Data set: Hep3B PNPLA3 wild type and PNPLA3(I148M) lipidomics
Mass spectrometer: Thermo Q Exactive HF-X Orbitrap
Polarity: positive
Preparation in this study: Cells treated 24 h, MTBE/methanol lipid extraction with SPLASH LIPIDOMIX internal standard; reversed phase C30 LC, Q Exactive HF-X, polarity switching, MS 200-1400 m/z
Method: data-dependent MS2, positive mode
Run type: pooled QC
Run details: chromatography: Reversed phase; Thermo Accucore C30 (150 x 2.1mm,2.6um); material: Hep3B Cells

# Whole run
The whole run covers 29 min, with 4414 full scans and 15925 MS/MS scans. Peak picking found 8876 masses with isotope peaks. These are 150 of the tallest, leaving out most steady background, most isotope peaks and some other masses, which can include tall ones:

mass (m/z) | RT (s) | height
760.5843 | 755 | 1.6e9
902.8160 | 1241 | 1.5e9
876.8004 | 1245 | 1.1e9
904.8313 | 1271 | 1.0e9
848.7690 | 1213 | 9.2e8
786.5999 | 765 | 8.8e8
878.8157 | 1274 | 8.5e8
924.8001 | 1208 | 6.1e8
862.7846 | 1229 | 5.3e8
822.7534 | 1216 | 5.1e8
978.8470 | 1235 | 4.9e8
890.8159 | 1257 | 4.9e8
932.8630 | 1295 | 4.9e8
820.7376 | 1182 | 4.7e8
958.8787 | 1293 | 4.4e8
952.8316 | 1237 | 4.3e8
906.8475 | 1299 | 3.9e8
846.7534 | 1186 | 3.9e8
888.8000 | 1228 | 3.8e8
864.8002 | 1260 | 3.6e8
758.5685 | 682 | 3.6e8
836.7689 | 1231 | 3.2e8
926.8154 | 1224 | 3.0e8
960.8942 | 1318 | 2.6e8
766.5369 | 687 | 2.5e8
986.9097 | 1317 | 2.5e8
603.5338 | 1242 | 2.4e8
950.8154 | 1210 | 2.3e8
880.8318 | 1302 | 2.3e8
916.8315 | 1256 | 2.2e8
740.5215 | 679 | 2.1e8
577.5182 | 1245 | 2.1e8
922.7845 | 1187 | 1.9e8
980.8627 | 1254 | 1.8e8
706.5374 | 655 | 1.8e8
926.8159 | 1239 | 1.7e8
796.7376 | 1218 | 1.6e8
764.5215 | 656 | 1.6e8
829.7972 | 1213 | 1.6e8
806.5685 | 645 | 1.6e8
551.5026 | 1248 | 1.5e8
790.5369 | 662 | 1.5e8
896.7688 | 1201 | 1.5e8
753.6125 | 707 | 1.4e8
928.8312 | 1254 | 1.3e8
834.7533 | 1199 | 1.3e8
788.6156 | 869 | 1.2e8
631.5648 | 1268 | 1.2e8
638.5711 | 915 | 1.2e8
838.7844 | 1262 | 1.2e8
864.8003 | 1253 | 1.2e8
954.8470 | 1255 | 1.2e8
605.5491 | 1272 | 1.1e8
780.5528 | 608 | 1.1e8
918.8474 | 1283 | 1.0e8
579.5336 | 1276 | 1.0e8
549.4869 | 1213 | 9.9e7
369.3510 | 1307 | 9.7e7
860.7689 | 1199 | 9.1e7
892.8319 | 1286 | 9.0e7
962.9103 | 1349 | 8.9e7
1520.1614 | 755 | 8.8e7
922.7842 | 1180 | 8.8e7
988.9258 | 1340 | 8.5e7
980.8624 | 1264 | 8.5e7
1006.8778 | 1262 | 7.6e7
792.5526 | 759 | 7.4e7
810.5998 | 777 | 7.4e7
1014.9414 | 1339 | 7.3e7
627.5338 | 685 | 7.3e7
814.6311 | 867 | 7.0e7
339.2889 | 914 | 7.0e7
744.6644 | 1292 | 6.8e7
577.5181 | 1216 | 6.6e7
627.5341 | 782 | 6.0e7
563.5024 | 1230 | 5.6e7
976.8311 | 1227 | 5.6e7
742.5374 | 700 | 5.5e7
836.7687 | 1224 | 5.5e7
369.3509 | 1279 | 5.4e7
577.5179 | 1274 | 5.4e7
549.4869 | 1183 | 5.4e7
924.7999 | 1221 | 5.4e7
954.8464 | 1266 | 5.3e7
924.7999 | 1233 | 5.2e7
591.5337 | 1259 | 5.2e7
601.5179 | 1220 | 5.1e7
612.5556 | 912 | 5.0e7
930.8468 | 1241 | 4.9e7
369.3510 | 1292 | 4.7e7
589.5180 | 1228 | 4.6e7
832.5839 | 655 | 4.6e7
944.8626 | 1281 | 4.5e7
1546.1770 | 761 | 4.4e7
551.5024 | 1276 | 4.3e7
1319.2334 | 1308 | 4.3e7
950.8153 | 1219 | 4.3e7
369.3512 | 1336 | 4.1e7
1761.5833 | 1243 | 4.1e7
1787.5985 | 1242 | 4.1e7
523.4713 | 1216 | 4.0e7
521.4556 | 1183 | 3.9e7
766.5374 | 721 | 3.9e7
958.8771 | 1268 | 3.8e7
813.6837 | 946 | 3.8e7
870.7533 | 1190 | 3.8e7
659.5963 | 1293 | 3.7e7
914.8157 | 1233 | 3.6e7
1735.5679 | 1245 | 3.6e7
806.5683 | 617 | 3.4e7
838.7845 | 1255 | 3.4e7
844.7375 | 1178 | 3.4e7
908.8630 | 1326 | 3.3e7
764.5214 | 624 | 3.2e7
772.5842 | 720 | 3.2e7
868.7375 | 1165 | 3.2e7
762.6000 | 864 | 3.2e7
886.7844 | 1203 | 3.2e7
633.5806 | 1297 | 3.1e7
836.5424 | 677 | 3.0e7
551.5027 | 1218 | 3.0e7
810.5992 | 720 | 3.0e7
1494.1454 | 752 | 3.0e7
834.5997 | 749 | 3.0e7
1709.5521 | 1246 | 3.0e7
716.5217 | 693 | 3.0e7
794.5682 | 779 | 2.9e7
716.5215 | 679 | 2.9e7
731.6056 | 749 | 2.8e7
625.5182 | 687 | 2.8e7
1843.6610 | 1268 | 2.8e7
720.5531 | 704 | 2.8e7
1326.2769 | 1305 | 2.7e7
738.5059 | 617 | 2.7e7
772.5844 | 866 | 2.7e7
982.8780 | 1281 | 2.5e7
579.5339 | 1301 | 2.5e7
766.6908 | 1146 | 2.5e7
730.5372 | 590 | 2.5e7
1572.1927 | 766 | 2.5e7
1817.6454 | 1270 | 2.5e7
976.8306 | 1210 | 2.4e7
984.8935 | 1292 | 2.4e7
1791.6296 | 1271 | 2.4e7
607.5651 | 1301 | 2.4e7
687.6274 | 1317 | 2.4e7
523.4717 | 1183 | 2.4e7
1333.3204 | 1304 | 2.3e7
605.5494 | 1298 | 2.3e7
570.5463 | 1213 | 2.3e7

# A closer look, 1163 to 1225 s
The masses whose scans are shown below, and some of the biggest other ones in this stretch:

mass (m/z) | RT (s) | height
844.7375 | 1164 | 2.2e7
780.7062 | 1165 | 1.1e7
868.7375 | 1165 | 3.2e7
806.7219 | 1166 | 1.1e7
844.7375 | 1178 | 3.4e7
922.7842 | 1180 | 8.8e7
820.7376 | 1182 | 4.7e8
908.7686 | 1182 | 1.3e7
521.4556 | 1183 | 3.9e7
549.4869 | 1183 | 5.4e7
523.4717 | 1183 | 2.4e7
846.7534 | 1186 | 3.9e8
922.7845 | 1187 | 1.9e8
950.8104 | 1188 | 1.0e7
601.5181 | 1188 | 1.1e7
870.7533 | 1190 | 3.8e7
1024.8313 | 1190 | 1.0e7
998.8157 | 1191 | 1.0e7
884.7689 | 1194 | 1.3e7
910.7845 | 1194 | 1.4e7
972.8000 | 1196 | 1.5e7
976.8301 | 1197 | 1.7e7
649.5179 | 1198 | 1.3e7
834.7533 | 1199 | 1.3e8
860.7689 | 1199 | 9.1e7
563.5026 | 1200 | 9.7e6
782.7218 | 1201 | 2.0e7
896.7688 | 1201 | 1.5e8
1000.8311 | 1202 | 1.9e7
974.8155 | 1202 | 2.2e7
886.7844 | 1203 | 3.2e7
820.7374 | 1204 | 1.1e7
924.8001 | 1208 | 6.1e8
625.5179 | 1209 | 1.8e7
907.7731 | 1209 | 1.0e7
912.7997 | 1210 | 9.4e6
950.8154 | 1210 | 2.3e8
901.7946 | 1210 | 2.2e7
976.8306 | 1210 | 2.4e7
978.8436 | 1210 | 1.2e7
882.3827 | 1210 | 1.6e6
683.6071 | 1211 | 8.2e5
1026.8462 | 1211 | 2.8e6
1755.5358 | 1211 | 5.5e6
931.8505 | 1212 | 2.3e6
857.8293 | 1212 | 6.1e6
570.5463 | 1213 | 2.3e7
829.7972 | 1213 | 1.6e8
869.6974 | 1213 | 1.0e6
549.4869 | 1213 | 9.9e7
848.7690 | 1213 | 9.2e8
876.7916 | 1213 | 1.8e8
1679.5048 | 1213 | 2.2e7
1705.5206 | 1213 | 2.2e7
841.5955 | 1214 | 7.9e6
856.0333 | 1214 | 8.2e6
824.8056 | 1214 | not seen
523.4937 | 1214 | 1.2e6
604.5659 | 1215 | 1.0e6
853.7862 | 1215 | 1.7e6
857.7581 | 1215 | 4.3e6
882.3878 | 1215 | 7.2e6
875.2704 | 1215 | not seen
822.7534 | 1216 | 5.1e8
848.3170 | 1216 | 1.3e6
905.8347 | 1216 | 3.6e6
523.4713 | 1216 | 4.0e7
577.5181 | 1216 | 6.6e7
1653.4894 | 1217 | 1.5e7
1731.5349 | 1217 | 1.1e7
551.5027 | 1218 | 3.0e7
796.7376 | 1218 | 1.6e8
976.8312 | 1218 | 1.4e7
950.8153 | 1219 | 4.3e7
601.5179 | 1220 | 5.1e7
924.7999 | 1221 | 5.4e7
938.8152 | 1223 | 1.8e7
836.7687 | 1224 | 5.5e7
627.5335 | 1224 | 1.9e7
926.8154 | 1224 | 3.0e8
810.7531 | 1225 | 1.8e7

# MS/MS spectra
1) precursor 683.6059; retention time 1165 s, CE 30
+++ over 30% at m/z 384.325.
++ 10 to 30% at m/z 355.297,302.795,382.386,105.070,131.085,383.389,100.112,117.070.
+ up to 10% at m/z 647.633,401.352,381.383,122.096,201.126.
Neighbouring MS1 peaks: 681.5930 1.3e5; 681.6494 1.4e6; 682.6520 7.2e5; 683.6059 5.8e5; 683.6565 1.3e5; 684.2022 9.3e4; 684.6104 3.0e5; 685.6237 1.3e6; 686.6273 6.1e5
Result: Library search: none. No formula scored well.

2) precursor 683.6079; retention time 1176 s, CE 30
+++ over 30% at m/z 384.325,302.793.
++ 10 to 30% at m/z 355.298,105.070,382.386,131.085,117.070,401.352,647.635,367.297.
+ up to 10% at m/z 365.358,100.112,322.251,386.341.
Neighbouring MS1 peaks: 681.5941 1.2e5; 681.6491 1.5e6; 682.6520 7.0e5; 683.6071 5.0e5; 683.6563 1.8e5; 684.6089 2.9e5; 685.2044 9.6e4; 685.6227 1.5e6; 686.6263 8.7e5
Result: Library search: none. No formula scored well.

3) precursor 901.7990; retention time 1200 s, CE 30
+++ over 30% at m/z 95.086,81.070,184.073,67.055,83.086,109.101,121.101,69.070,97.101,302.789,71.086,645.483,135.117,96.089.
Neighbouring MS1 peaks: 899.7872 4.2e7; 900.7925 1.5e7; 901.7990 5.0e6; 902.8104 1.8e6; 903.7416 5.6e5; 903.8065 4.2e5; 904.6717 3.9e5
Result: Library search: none. No formula scored well.

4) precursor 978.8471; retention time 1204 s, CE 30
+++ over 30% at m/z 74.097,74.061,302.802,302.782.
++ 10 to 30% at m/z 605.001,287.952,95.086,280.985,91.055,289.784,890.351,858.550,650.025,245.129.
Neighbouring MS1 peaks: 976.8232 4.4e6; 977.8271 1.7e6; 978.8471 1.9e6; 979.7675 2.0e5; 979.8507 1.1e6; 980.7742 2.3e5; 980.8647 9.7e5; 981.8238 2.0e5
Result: Tentative composition C63H112NO6+. Much of the strong signal is not assigned to this ion.

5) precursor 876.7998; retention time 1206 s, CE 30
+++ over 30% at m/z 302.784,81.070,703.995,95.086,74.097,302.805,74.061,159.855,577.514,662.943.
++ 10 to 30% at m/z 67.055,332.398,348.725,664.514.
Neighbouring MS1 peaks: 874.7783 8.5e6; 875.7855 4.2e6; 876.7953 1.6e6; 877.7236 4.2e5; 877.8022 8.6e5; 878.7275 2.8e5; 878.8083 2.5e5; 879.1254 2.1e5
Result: Tentative composition C55H106NO6+. The call may need more than this one scan. Much of the strong signal is not assigned to this ion.

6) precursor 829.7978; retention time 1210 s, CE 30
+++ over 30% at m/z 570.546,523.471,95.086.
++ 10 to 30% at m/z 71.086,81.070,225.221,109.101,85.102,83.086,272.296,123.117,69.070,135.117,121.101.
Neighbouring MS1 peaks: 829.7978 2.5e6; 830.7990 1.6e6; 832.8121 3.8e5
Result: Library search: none. No formula scored well.

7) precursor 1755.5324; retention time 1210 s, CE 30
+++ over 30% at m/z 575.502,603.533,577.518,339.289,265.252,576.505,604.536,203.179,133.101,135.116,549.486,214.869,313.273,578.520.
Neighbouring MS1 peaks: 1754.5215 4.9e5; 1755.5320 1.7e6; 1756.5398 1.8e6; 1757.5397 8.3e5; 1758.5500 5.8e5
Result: Tentative composition C112H204NO12+. Another ion of the same compound would help confirm this.

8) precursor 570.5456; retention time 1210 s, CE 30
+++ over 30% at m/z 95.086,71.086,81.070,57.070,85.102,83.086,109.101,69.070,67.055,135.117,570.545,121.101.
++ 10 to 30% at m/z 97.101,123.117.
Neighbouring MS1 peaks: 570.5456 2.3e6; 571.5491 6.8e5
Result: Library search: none. Formula candidates: C35H72NO4+ 0.74. If C35H72NO4+: assigned product ions: 135.117 C10H15+, 123.117 C9H15+, 121.101 C9H13+, 109.101 C8H13+, 97.101 C7H13+, 95.086 C7H11+, 85.102 C6H13+, 83.086 C6H11+, 81.070 C6H9+, 71.086 C5H11+, 69.070 C5H9+, 67.055 C5H7+, 57.070 C4H9+.

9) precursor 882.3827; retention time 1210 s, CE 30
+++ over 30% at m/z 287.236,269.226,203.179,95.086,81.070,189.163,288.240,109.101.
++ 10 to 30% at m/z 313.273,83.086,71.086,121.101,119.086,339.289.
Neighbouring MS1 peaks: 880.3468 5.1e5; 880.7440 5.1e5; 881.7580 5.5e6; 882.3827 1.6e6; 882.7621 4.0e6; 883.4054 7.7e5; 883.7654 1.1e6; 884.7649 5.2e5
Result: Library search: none. No formula scored well. The spectrum may be mixed.

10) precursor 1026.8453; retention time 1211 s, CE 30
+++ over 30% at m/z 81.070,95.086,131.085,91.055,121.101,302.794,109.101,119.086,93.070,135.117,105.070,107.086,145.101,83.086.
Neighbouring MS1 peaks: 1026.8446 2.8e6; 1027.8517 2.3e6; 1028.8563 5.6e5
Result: Tentative composition C67H112NO6+.
Fragment ions: m/z 81.070 C6H9+; m/z 83.086 C6H11+; m/z 91.055 C7H7+; m/z 93.070 C7H9+; m/z 95.086 C7H11+; m/z 105.070 C8H9+; m/z 107.086 C8H11+; m/z 109.101 C8H13+; m/z 119.086 C9H11+; m/z 121.101 C9H13+; m/z 131.085 C10H11+; m/z 135.117 C10H15+; m/z 145.101 C11H13+

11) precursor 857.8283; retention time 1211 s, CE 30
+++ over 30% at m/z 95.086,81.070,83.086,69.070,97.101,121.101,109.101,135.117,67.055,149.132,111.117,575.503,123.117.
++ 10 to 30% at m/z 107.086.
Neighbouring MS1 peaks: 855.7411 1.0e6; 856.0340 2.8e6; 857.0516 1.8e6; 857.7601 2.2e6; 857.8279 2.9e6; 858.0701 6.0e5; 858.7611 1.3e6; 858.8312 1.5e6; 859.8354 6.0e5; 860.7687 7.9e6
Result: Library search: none. No formula scored well.

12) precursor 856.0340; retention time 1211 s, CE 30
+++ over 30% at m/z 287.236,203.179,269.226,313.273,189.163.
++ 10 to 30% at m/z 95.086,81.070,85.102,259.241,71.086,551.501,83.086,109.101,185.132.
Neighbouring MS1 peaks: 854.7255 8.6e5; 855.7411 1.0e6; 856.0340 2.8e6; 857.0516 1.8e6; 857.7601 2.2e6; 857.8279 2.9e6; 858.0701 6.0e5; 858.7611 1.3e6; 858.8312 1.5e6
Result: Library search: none. No formula scored well.

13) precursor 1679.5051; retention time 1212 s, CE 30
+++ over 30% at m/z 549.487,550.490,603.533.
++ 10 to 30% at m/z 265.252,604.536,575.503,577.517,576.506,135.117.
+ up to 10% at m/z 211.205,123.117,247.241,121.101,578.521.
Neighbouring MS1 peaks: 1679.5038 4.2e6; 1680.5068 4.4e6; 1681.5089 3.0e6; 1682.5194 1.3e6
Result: The ion is C106H200NO12+. Another ion of the same compound would help confirm this. Much of the strong signal is not assigned to this ion.

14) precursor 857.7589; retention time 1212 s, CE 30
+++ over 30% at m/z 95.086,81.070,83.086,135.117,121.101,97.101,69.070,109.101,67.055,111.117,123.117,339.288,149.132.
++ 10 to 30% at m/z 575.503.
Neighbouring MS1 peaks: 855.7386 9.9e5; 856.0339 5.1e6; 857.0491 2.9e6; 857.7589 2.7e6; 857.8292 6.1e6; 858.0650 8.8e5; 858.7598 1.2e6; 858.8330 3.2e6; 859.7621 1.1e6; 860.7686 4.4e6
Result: C55H101O6+; most likely C55H100O6 as [M+H]+. No structure assigned. Confidence 0.80. The spectrum may be mixed.
Fragment ions: m/z 67.055 C5H7+; m/z 69.070 C5H9+; m/z 81.070 C6H9+; m/z 83.086 C6H11+; m/z 95.086 C7H11+; m/z 97.101 C7H13+; m/z 109.101 C8H13+; m/z 111.117 C8H15+; m/z 121.101 C9H13+; m/z 123.117 C9H15+; m/z 135.117 C10H15+; m/z 149.132 C11H17+

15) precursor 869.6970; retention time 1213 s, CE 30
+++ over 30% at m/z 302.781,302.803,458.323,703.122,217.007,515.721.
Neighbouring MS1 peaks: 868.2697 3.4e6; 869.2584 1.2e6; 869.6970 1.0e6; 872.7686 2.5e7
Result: The ion is C53H98KO6+. Another ion of the same compound would help confirm this. Much of the strong signal is not assigned to this ion. The spectrum may be mixed.

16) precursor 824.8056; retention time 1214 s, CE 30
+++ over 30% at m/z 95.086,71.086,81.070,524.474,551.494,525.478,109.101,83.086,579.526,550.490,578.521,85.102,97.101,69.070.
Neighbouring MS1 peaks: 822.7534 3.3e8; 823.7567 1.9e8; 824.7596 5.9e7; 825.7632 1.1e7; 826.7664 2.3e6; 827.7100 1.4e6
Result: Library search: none. No formula scored well.

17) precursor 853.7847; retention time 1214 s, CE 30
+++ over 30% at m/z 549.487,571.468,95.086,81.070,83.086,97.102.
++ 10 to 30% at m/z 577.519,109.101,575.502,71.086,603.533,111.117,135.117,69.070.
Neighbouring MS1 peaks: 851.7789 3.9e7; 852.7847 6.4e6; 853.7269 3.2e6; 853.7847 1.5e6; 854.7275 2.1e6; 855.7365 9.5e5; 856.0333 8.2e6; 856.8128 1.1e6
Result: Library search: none. No formula scored well. The spectrum may be mixed.

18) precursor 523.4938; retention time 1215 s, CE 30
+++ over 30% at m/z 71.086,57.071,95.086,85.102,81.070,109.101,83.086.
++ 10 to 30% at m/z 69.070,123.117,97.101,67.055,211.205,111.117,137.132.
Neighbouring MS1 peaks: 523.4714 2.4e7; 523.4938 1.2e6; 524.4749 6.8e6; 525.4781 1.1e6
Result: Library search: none. No formula scored well. The spectrum may be mixed.

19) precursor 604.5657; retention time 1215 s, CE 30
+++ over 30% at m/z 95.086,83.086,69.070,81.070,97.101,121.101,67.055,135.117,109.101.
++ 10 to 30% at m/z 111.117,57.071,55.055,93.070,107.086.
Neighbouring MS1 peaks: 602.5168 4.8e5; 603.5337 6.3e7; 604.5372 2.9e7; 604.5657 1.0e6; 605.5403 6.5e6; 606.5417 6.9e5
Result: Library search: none. Formula candidates: C39H74NO3+ 0.85. If C39H74NO3+: fragment formulas: 135.117 C10H15+, 121.101 C9H13+, 111.117 C8H15+, 109.101 C8H13+, 107.086 C8H11+, 97.101 C7H13+, 95.086 C7H11+, 93.070 C7H9+, 83.086 C6H11+, 81.070 C6H9+, 69.070 C5H9+, 67.055 C5H7+, 57.071 C4H9+, 55.055 C4H7+. The spectrum may be mixed.

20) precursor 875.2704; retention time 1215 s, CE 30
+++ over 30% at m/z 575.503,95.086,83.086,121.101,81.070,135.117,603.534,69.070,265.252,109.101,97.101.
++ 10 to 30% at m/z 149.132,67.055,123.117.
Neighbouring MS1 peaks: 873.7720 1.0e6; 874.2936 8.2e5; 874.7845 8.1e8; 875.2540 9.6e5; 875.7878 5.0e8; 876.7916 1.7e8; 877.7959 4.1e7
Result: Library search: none. No formula scored well.

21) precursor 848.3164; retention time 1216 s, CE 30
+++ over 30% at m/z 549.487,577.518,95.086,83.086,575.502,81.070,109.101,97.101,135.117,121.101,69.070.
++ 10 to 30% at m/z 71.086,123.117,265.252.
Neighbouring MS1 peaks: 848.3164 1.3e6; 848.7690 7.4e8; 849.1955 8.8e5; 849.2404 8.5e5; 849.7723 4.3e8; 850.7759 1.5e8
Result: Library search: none. No formula scored well. The spectrum may be mixed.

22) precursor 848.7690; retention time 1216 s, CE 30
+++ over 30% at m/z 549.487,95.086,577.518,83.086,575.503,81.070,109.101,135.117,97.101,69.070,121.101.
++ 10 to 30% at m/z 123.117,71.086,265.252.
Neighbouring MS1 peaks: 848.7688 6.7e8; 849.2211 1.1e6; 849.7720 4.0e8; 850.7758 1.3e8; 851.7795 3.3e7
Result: triacylglycerol; TG 50:2; C53H98O6; [M+NH4]+.
Fragment ions: m/z 69.070 C5H9+; m/z 71.086 C5H11+; m/z 81.070 C6H9+; m/z 83.086 C6H11+; m/z 95.086 C7H11+; m/z 97.101 C7H13+; m/z 109.101 C8H13+; m/z 121.101 C9H13+; m/z 123.117 C9H15+; m/z 135.117 C10H15+

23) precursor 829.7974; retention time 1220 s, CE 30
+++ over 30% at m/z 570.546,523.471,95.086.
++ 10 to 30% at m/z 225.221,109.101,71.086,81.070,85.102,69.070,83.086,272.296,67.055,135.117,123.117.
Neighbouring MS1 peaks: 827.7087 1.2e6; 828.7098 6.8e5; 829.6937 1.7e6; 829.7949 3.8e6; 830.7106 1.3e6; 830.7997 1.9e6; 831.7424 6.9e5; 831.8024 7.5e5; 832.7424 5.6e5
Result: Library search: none. No formula scored well.

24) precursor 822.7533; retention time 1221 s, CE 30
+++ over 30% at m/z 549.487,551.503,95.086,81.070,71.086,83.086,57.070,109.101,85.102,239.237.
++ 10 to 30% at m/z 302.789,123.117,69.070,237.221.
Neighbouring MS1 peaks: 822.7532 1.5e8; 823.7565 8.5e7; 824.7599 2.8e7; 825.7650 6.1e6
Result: [M+NH4]+ of TG 48:1, C51H96O6 (rule-based lipid annotation).
Fragment ions: m/z 57.070 C4H9+; m/z 69.070 C5H9+; m/z 71.086 C5H11+; m/z 81.070 C6H9+; m/z 83.086 C6H11+; m/z 85.102 C6H13+; m/z 95.086 C7H11+; m/z 109.101 C8H13+; m/z 123.117 C9H15+; m/z 237.221 C16H29O+; m/z 239.237 C16H31O+

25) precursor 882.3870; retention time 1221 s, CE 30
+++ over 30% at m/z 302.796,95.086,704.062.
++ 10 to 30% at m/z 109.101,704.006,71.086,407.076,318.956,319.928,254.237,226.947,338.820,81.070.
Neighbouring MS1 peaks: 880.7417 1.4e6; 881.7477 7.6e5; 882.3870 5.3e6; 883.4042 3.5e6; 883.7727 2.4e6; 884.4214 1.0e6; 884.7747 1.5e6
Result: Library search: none. No formula scored well.

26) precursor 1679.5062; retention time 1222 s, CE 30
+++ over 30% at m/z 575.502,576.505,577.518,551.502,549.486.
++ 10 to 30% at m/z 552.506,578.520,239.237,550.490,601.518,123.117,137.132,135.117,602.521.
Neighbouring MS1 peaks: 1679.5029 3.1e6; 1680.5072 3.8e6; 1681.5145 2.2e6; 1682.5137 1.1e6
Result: Appears at about the same time as scan 22, and together they fit one molecule, C53H98O6, as [M+NH4]+ there and [2M+NH4]+ here. So this ion is probably C106H200NO12+.

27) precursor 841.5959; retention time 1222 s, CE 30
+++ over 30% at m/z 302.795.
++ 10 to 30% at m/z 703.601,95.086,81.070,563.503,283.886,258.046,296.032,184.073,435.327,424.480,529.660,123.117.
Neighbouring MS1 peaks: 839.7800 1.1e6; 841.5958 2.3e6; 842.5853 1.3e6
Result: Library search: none. No formula scored well.

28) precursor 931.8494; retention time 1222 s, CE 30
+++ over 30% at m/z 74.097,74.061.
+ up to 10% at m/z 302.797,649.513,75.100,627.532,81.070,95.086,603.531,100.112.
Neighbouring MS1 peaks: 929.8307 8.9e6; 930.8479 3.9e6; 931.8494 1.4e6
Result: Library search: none. No formula scored well.

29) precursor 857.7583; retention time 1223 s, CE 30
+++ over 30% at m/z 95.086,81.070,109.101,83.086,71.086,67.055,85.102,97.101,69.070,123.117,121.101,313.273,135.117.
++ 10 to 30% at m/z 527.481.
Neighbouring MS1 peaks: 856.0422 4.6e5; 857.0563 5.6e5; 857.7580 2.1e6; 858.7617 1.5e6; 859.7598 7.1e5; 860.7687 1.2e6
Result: C55H101O6+; most likely C55H100O6 as [M+H]+. No structure assigned. Confidence 0.81.
Fragment ions: m/z 67.055 C5H7+; m/z 69.070 C5H9+; m/z 71.086 C5H11+; m/z 81.070 C6H9+; m/z 83.086 C6H11+; m/z 85.102 C6H13+; m/z 95.086 C7H11+; m/z 97.101 C7H13+; m/z 109.101 C8H13+; m/z 121.101 C9H13+; m/z 123.117 C9H15+; m/z 135.117 C10H15+

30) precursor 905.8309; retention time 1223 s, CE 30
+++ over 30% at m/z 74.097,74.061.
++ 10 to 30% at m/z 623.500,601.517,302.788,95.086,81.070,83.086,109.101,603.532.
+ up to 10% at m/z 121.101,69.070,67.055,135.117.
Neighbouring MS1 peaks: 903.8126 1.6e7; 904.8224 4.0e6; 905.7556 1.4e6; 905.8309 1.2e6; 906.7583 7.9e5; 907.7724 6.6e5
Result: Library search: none. No formula scored well. The spectrum may be mixed.

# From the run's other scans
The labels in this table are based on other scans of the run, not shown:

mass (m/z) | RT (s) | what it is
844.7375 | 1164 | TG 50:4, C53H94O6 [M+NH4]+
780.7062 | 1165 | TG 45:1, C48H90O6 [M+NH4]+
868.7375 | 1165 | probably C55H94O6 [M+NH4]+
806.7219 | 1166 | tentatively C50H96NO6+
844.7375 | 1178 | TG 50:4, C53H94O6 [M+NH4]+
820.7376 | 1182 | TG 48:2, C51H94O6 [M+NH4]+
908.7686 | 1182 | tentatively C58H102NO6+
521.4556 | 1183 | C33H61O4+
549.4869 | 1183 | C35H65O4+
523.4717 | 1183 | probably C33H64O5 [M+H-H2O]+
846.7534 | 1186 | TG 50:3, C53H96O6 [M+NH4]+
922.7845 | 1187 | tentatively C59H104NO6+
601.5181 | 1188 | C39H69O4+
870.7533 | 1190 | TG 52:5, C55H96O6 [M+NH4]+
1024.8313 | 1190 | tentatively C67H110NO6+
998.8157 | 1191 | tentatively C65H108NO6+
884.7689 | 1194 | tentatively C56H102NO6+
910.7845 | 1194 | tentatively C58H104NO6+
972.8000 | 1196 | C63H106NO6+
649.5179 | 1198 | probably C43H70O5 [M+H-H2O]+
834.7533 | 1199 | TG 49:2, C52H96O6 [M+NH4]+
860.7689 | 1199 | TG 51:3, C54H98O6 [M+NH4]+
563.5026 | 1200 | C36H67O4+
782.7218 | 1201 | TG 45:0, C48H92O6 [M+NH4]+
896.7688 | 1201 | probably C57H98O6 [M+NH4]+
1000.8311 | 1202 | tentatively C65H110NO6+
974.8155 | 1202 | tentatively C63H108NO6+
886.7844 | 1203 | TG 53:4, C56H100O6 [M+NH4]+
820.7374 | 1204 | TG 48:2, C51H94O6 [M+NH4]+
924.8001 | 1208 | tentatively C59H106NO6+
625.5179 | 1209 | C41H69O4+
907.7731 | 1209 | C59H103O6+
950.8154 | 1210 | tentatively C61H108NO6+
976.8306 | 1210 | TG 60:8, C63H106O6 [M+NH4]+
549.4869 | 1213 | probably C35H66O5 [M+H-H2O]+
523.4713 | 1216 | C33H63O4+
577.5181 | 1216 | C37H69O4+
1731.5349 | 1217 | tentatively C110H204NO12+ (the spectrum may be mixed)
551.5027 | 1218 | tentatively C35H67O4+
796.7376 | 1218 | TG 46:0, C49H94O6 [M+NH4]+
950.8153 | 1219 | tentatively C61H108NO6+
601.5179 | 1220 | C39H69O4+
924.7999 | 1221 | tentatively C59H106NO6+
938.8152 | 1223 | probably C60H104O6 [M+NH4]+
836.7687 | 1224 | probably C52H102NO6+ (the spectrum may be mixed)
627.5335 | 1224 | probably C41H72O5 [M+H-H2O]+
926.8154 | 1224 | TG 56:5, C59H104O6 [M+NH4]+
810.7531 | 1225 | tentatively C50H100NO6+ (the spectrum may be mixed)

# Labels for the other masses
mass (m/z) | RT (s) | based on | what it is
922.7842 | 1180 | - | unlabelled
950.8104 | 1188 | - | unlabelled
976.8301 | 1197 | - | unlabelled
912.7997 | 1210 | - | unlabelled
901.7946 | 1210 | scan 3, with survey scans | probably an isotope peak of 898.7845
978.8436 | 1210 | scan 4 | tentatively C63H112NO6+ (the spectrum may be mixed)
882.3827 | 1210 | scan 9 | unlabelled
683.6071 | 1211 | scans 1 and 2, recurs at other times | unlabelled (perhaps background, or a peak's tail)
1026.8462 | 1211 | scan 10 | tentatively C67H112NO6+
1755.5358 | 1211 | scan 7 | tentatively C112H204NO12+
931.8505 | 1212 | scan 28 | unlabelled
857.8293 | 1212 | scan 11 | unlabelled
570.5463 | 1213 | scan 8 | unlabelled
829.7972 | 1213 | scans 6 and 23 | unlabelled
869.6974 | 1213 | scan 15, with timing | probably [M+K]+ of the molecule that gives 848.7690 (TG 50:2)
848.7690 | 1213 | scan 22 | TG 50:2, C53H98O6 [M+NH4]+
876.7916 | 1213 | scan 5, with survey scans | probably an isotope peak of 874.7844, and not the ion that its scan alone suggests
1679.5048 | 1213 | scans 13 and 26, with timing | probably [2M+NH4]+ of the molecule that gives 848.7690 (TG 50:2)
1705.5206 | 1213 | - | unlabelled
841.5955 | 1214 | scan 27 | unlabelled
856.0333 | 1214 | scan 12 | unlabelled
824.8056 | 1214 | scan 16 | unlabelled
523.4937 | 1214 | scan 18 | unlabelled
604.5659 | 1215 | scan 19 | unlabelled
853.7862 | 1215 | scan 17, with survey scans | probably an isotope peak of 848.7690
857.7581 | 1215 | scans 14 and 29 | probably C55H100O6 [M+H]+ (the spectrum may be mixed)
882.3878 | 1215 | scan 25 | unlabelled
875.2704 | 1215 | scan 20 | unlabelled
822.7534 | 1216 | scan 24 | TG 48:1, C51H96O6 [M+NH4]+
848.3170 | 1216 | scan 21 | unlabelled
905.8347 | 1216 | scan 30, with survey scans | probably an isotope peak of 904.8259
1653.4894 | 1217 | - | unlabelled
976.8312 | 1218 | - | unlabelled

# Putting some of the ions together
- At 1213 s, 3 masses probably come from one molecule, TG 50:2 (C53H98O6): 848.7690 [M+NH4]+, 869.6974 [M+K]+ and 1679.5048 [2M+NH4]+.